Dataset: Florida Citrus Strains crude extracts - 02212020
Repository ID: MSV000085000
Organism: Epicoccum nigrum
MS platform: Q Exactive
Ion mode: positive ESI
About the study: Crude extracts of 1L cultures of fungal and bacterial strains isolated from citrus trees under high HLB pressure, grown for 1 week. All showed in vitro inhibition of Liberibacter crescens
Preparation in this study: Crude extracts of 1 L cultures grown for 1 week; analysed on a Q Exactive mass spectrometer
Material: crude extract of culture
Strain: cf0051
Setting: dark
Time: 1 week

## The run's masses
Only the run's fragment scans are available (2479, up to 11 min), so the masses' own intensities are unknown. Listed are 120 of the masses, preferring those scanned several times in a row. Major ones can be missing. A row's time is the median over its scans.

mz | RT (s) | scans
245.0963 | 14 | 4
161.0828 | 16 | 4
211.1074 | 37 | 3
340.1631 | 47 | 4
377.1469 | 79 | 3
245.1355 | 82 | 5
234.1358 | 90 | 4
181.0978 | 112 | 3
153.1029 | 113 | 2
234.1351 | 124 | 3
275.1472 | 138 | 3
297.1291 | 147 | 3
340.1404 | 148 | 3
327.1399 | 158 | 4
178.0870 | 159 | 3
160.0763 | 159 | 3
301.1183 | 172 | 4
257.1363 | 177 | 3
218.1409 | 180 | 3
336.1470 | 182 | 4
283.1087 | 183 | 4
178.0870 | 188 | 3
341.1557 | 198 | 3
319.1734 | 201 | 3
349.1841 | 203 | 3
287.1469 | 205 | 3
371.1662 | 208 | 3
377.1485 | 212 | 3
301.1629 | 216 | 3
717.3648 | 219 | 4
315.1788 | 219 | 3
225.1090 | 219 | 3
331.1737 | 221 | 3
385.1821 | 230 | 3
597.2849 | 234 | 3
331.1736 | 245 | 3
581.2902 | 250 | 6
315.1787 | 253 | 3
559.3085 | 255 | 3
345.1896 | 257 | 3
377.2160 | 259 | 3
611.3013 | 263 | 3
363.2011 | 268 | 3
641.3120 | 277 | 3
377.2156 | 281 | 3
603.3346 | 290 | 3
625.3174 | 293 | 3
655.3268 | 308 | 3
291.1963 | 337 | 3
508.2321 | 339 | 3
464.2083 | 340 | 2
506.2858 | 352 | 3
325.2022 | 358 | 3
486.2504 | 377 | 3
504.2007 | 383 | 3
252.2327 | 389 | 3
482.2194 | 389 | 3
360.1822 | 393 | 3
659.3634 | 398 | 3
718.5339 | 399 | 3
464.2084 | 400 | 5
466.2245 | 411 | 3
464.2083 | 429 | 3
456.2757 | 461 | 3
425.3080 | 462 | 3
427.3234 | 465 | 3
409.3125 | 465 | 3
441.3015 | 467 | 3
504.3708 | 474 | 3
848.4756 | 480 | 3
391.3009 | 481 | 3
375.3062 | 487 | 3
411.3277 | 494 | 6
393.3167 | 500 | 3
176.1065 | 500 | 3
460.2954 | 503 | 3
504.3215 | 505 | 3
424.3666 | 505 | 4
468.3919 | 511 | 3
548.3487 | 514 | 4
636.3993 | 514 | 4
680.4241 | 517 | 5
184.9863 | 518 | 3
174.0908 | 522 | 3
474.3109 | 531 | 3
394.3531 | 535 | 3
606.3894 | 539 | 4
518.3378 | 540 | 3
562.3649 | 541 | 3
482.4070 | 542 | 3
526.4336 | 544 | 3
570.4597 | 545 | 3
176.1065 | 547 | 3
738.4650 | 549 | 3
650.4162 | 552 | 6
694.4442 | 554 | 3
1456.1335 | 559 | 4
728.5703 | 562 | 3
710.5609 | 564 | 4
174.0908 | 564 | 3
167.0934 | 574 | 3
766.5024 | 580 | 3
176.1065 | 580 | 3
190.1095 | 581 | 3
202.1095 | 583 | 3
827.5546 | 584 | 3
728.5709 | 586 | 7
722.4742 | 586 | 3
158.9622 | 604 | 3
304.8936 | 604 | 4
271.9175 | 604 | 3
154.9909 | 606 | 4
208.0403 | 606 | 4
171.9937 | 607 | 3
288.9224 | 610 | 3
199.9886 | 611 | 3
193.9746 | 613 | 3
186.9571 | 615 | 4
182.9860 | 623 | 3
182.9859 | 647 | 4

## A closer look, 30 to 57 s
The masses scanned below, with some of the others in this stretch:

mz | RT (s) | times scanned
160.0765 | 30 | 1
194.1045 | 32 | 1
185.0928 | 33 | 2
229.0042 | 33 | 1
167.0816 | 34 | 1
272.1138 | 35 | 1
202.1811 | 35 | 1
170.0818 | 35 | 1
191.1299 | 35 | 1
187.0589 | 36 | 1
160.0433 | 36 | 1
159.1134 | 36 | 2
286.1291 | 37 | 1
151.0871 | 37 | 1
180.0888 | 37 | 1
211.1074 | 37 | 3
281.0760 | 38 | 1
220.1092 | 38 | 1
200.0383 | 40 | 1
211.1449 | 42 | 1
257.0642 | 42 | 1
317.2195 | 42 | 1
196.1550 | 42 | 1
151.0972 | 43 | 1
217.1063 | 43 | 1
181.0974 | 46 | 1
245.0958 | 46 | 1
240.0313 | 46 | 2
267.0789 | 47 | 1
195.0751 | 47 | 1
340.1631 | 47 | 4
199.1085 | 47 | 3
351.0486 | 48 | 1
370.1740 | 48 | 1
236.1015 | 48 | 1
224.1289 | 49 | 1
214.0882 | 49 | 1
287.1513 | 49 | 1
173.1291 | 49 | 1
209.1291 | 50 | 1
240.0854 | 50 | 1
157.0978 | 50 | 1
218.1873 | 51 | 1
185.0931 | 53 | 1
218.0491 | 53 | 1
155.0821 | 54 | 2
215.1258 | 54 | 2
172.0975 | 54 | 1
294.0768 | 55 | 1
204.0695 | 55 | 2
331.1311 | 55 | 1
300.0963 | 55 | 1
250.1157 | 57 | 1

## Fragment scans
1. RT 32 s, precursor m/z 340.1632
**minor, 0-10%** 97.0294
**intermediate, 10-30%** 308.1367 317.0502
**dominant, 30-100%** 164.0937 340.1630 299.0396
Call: C14H22N5O5+; most likely C14H21N5O5 as [M+H]+. No structure assigned. Estimated probability 0.90.
Peak assignments:
- 97.0294 C5H5O2+
- 164.0937 C7H10N5+
- 308.1367 C13H18N5O4+ (CH4O lost)
- 340.1630 C14H22N5O5+ precursor

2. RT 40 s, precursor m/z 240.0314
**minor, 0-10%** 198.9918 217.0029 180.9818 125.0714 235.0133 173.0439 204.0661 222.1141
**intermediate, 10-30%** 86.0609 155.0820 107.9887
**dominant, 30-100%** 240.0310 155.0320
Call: Precursor loses C5H8O4 to 107.9887. By mass alone: 86.0609 C4H8NO+. No confident formula. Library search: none.

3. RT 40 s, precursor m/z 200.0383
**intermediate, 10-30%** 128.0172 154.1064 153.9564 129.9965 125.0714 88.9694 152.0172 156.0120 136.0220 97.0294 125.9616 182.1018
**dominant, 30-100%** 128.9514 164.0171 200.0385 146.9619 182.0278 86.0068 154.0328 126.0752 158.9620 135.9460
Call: Ion formula C8H10NO3S+; adduct and structure open.

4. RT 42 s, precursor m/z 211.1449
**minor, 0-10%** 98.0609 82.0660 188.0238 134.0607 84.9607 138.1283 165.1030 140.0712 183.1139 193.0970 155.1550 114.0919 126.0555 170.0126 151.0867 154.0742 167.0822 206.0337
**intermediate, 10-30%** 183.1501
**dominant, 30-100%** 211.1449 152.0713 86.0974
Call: Tentatively Cyclo(proline-leucine), CC(C)CC1NC(=O)C2CCCN2C1=O or a related isomer (C11H18N2O2, [M+H]+). Estimated probability 0.54. Class: Carboxylic acids and derivatives.
Candidates for C11H18N2O2 [M+H]+, with the chance of each:
- 0.34 Cyclo(proline-leucine), CC(C)CC1NC(=O)C2CCCN2C1=O
- 0.66 none of these
Peak assignments:
- 82.0660 C5H8N+
- 86.0974 C5H12N+
- 98.0609 C5H8NO+
- 114.0919 C6H12NO+ (C5H7NO lost)
- 126.0555 C6H8NO2+ (C5H11N lost)
- 134.0607 C8H8NO+
- 138.1283 C9H16N+ (C2H3NO2 lost)
- 140.0712 C7H10NO2+ (C4H9N lost)
- 151.0867 C8H11N2O+ (C3H8O lost)
- 152.0713 C8H10NO2+ (C3H9N lost)
- 155.1550 C9H19N2+ (C2O2 lost)
- 165.1030 C9H13N2O+ (C2H6O lost)
- 183.1139 C9H15N2O2+ (C2H4 lost)
- 183.1501 C10H19N2O+ (CO lost)
- 211.1449 C11H19N2O2+ precursor

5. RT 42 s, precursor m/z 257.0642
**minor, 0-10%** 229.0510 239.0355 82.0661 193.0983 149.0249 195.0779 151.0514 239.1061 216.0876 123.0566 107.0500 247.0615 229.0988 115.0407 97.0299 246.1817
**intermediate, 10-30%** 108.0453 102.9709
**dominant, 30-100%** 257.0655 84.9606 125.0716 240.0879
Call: By mass alone: 125.0716 C6H9N2O+, 108.0453 C6H6NO+, 82.0661 C5H8N+. No confident formula. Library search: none.

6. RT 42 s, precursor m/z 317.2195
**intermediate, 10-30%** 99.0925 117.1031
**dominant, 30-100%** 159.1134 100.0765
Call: Best ion formula, uncertain: C14H29N4O4+. Estimated probability 0.81.
Peak assignments:
- 99.0925 C5H11N2+
- 100.0765 C5H10NO+
- 117.1031 C5H13N2O+
- 159.1134 C7H15N2O2+

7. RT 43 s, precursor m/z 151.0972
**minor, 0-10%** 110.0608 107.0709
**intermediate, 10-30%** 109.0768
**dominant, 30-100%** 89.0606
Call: Likely Triethylene glycol, OCCOCCOCCO (C6H14O4, [M+H]+). Estimated probability 0.78. Class: Organooxygen compounds.
Candidates for C6H14O4 [M+H]+, with the chance of each:
- 0.78 Triethylene glycol, OCCOCCOCCO
- 0.22 none of these
Peak assignments:
- 89.0606 C4H9O2+ (C2H6O2 lost)

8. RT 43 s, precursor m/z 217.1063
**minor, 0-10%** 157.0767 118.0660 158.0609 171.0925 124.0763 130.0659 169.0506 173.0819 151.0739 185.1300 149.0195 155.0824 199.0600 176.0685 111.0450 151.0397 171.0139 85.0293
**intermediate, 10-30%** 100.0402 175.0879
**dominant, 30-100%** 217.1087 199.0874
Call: By mass alone: 173.0819 C8H13O4+, 124.0763 C7H10NO+, 118.0660 C8H8N+. No confident formula. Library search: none.

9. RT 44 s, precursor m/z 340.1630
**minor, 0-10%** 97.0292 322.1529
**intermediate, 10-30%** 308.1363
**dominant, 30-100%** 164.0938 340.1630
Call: C14H22N5O5+; most likely C14H21N5O5 as [M+H]+. No structure assigned. Estimated probability 0.92.
Peak assignments:
- 164.0938 C7H10N5+
- 308.1363 C13H18N5O4+ (CH4O lost)
- 340.1630 C14H22N5O5+ precursor

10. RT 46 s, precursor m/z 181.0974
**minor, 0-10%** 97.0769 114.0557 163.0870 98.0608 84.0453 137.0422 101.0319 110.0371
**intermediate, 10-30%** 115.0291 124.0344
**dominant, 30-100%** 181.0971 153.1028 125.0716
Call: Ion formula C9H13N2O2+; adduct and structure open. Estimated probability 0.99.
Peak assignments:
- 97.0769 C5H9N2+ (C4H4O2 lost)
- 98.0608 C5H8NO+ (C4H5NO lost)
- 114.0557 C5H8NO2+ (C4H5N lost)
- 125.0716 C6H9N2O+ (C3H4O lost)
- 153.1028 C8H13N2O+ (CO lost)
- 163.0870 C9H11N2O+ (H2O lost)
- 181.0971 C9H13N2O2+ precursor

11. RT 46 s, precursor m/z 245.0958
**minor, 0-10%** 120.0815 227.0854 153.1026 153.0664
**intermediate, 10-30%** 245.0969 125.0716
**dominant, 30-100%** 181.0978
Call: C10H17N2O3S+; most likely C10H16N2O3S as [M+H]+. No structure assigned. Estimated probability 0.97.
Candidates for C10H16N2O3S [M+H]+, with the chance of each:
- 0.36 Cyclo(L-Pro-OMet), C[S+]([O-])CCC1NC(=O)C2CCCN2C1=O
- 0.64 none of these
Peak assignments:
- 120.0815 C8H10N+
- 125.0716 C6H9N2O+
- 181.0978 C9H13N2O2+ (CH4OS lost)
- 227.0854 C10H15N2O2S+ (H2O lost)
- 245.0969 C10H17N2O3S+ precursor

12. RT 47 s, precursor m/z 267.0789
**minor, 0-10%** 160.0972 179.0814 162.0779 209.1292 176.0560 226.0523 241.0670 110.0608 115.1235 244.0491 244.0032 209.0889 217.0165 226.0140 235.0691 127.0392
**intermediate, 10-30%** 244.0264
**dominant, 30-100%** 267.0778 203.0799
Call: Tentatively Cyclo(L-Pro-OMet), C[S+]([O-])CCC1NC(=O)C2CCCN2C1=O or a related isomer (C10H16N2O3S, [M+Na]+). Estimated probability 0.57. Class: Carboxylic acids and derivatives. This ion alone may not settle the call.
Peak assignments:
- 110.0608 C6H8NO+
- 160.0972 C7H14NO3+
- 203.0799 C9H12N2NaO2+ (CH4OS lost)
- 226.0523 C8H13NNaO3S+ (C2H3N lost)
- 267.0778 C10H16N2NaO3S+ precursor

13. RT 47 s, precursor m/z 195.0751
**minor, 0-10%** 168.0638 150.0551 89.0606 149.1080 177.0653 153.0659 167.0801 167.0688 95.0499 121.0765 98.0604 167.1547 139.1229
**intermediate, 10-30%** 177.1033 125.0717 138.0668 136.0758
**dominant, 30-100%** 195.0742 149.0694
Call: Precursor loses HCN to 168.0638, CH2O2 to 149.0694. By mass alone: 138.0668 C6H8N3O+, 125.0717 C6H9N2O+, 89.0606 C4H9O2+. No confident formula. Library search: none.

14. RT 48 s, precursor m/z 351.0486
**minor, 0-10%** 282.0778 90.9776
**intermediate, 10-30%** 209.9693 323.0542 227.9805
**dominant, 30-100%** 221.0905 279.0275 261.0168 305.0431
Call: Precursor loses CO to 323.0542, CH2O2 to 305.0431. No confident formula. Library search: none.

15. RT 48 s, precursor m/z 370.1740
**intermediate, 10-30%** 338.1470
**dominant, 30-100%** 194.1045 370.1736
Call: Best ion formula, uncertain: C15H24N5O6+. Estimated probability 0.77.
Peak assignments:
- 194.1045 C8H12N5O+
- 338.1470 C14H20N5O5+ (CH4O lost)
- 370.1736 C15H24N5O6+ precursor

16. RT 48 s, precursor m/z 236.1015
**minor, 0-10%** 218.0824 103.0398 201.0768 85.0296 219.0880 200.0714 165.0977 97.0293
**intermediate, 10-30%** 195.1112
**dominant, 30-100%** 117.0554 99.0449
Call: C9H15N3NaO3+; most likely C9H15N3O3 as [M+Na]+. No structure assigned. This ion alone may not settle the call. Estimated probability 0.85.
Peak assignments:
- 85.0296 C4H5O2+
- 99.0449 C5H7O2+
- 103.0398 C4H7O3+
- 117.0554 C5H9O3+

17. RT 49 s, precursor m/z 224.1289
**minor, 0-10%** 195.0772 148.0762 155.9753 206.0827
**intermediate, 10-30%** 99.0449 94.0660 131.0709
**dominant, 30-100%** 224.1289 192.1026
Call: Ion formula C12H18NO3+; adduct and structure open. Estimated probability 0.97.
Peak assignments:
- 94.0660 C6H8N+
- 99.0449 C5H7O2+
- 131.0709 C6H11O3+ (C6H7N lost)
- 148.0762 C9H10NO+ (C3H8O2 lost)
- 192.1026 C11H14NO2+ (CH4O lost)
- 224.1289 C12H18NO3+ precursor

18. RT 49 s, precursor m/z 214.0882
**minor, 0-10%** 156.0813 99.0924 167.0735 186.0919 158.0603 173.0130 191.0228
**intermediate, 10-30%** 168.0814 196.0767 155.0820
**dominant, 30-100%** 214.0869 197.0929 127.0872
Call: C13H12NO2+; most likely C13H11NO2 as [M+H]+. No structure assigned.

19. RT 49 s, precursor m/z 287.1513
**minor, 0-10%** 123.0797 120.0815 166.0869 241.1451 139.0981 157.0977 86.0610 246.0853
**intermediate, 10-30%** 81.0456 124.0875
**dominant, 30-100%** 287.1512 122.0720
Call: Formula C15H18N4O2 ([M+H]+), rings plus double bonds: 9. No structure assigned.
Peak assignments:
- 81.0456 C4H5N2+
- 120.0815 C8H10N+
- 122.0720 C6H8N3+
- 123.0797 C6H9N3+•
- 124.0875 C6H10N3+
- 139.0981 C6H11N4+
- 157.0977 C7H13N2O2+
- 166.0869 C9H12NO2+
- 241.1451 C14H17N4+ (CH2O2 lost)
- 287.1512 C15H19N4O2+ precursor

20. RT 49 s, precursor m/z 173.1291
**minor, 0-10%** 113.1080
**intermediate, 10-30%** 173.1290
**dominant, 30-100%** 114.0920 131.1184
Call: Likely N-(4-acetamidobutyl)acetamide, CC(=O)NCCCCNC(C)=O (C8H16N2O2, [M+H]+). Estimated probability 0.78.
Candidates for C8H16N2O2 [M+H]+, with the chance of each:
- 0.78 N-(4-acetamidobutyl)acetamide, CC(=O)NCCCCNC(C)=O
- 0.22 none of these
Peak assignments:
- 113.1080 C6H13N2+ (C2H4O2 lost)
- 114.0920 C6H12NO+ (C2H5NO lost)
- 131.1184 C6H15N2O+ (C2H2O lost)
- 173.1290 C8H17N2O2+ precursor

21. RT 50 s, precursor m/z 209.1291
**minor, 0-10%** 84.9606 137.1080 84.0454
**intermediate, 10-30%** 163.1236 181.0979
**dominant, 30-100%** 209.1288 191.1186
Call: Ion formula C11H17N2O2+; adduct and structure open. Estimated probability 0.99.
Peak assignments:
- 137.1080 C8H13N2+ (C3H4O2 lost)
- 163.1236 C10H15N2+ (CH2O2 lost)
- 181.0979 C9H13N2O2+ (C2H4 lost)
- 191.1186 C11H15N2O+ (H2O lost)
- 209.1288 C11H17N2O2+ precursor

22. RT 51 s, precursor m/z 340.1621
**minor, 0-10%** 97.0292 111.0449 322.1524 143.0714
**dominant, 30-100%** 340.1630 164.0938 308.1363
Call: C14H22N5O5+; most likely C14H21N5O5 as [M+H]+. No structure assigned. Estimated probability 0.92.
Peak assignments:
- 97.0292 C5H5O2+
- 111.0449 C6H7O2+
- 164.0938 C7H10N5+
- 308.1363 C13H18N5O4+ (CH4O lost)
- 322.1524 C14H20N5O4+ (H2O lost)
- 340.1630 C14H22N5O5+ precursor

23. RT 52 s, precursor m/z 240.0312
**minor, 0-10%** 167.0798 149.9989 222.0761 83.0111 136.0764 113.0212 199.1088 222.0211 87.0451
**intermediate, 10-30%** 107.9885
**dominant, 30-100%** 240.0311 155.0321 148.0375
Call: C8H11NNaO4S+; most likely C8H11NO4S as [M+Na]+. No structure assigned. Estimated probability 0.90.
Peak assignments:
- 83.0111 C2H4NaO2+
- 107.9885 C3H3NNaS+
- 113.0212 C3H6NaO3+
- 136.0764 C8H10NO+
- 148.0375 C6H7NNaO2+ (C2H4O2S lost)
- 149.9989 C5H5NNaOS+ (C3H6O3 lost)
- 155.0321 C5H8NaO4+ (C3H3NS lost)
- 240.0311 C8H11NNaO4S+ precursor

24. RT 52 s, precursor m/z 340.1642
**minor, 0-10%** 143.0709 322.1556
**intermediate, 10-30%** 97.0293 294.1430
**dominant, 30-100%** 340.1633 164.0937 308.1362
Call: C14H22N5O5+; most likely C14H21N5O5 as [M+H]+. No structure assigned. Estimated probability 0.91.
Peak assignments:
- 97.0293 C5H5O2+
- 143.0709 C7H11O3+
- 164.0937 C7H10N5+
- 308.1362 C13H18N5O4+ (CH4O lost)
- 340.1633 C14H22N5O5+ precursor

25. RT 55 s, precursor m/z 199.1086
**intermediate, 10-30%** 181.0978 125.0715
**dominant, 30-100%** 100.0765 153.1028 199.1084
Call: C9H15N2O3+; most likely C9H14N2O3 as [M+H]+. No structure assigned. Estimated probability 0.89.
Candidates for C9H14N2O3 [M+H]+, with the chance of each:
- 0.10 2-Methyl-3-(2',3',4'-trihydroxybutyl)pyrazine, Cc1nccnc1CC(O)C(O)CO
- 0.08 4-(6-methylpyrazin-2-yl)butane-1,2,3-triol, Cc1cncc(CC(O)C(O)CO)n1
- 0.82 none of these
Peak assignments:
- 100.0765 C5H10NO+ (C4H5NO2 lost)
- 125.0715 C6H9N2O+ (C3H6O2 lost)
- 153.1028 C8H13N2O+ (CH2O2 lost)
- 181.0978 C9H13N2O2+ (H2O lost)
- 199.1084 C9H15N2O3+ precursor

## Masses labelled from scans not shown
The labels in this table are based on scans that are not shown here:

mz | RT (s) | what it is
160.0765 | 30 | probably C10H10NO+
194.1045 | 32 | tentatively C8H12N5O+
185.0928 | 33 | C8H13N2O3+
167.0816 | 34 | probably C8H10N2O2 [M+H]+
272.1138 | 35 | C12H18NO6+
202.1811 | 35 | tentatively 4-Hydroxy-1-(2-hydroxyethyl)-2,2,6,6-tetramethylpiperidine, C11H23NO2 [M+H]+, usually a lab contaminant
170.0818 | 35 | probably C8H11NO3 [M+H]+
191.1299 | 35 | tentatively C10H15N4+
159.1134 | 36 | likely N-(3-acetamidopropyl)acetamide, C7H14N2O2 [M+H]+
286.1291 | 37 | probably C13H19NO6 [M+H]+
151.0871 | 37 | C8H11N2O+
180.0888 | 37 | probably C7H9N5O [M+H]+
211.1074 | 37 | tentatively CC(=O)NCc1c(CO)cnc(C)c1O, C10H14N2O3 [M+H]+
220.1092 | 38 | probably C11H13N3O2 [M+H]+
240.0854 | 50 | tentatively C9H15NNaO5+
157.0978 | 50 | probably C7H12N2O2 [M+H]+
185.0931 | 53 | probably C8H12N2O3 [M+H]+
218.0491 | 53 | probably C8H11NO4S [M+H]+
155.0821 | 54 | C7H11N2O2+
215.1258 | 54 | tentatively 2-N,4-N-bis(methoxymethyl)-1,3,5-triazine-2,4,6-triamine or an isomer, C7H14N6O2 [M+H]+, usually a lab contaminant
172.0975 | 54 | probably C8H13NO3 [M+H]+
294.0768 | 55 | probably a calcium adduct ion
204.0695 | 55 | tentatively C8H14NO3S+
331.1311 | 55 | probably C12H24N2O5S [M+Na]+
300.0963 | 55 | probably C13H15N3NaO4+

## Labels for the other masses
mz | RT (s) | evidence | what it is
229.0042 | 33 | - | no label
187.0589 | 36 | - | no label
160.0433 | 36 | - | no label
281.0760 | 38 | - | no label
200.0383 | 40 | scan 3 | probably C8H10NO3S+
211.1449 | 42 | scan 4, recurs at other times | tentatively Cyclo(proline-leucine) or an isomer, C11H18N2O2 [M+H]+ (perhaps background, or a peak's tail)
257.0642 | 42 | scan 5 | no label
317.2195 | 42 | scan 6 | tentatively C14H29N4O4+
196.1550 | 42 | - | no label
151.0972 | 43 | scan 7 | likely Triethylene glycol, C6H14O4 [M+H]+, usually a lab contaminant
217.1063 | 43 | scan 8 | no label
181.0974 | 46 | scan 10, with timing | probably [M+H-H2O]+ of the molecule that gives 199.1085 (C9H14N2O3)
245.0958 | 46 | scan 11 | probably C10H16N2O3S [M+H]+
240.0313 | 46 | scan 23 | probably C8H11NO4S [M+Na]+
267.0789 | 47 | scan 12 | tentatively Cyclo(L-Pro-OMet) or an isomer, C10H16N2O3S [M+Na]+
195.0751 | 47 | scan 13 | no label
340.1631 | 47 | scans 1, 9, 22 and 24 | probably C14H21N5O5 [M+H]+
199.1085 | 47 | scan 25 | probably C9H14N2O3 [M+H]+
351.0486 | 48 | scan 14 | no label
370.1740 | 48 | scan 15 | tentatively C15H24N5O6+
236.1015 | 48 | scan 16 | probably C9H15N3O3 [M+Na]+
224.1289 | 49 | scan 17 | C12H18NO3+
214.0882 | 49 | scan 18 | probably C13H11NO2 [M+H]+
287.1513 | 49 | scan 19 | probably C15H18N4O2 [M+H]+
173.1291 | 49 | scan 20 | likely N-(4-acetamidobutyl)acetamide, C8H16N2O2 [M+H]+
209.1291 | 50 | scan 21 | C11H17N2O2+
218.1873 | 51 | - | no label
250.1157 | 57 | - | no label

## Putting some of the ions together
- At 47 s, 2 masses probably come from one molecule, C9H14N2O3: 199.1085 [M+H]+ and 181.0974 [M+H-H2O]+.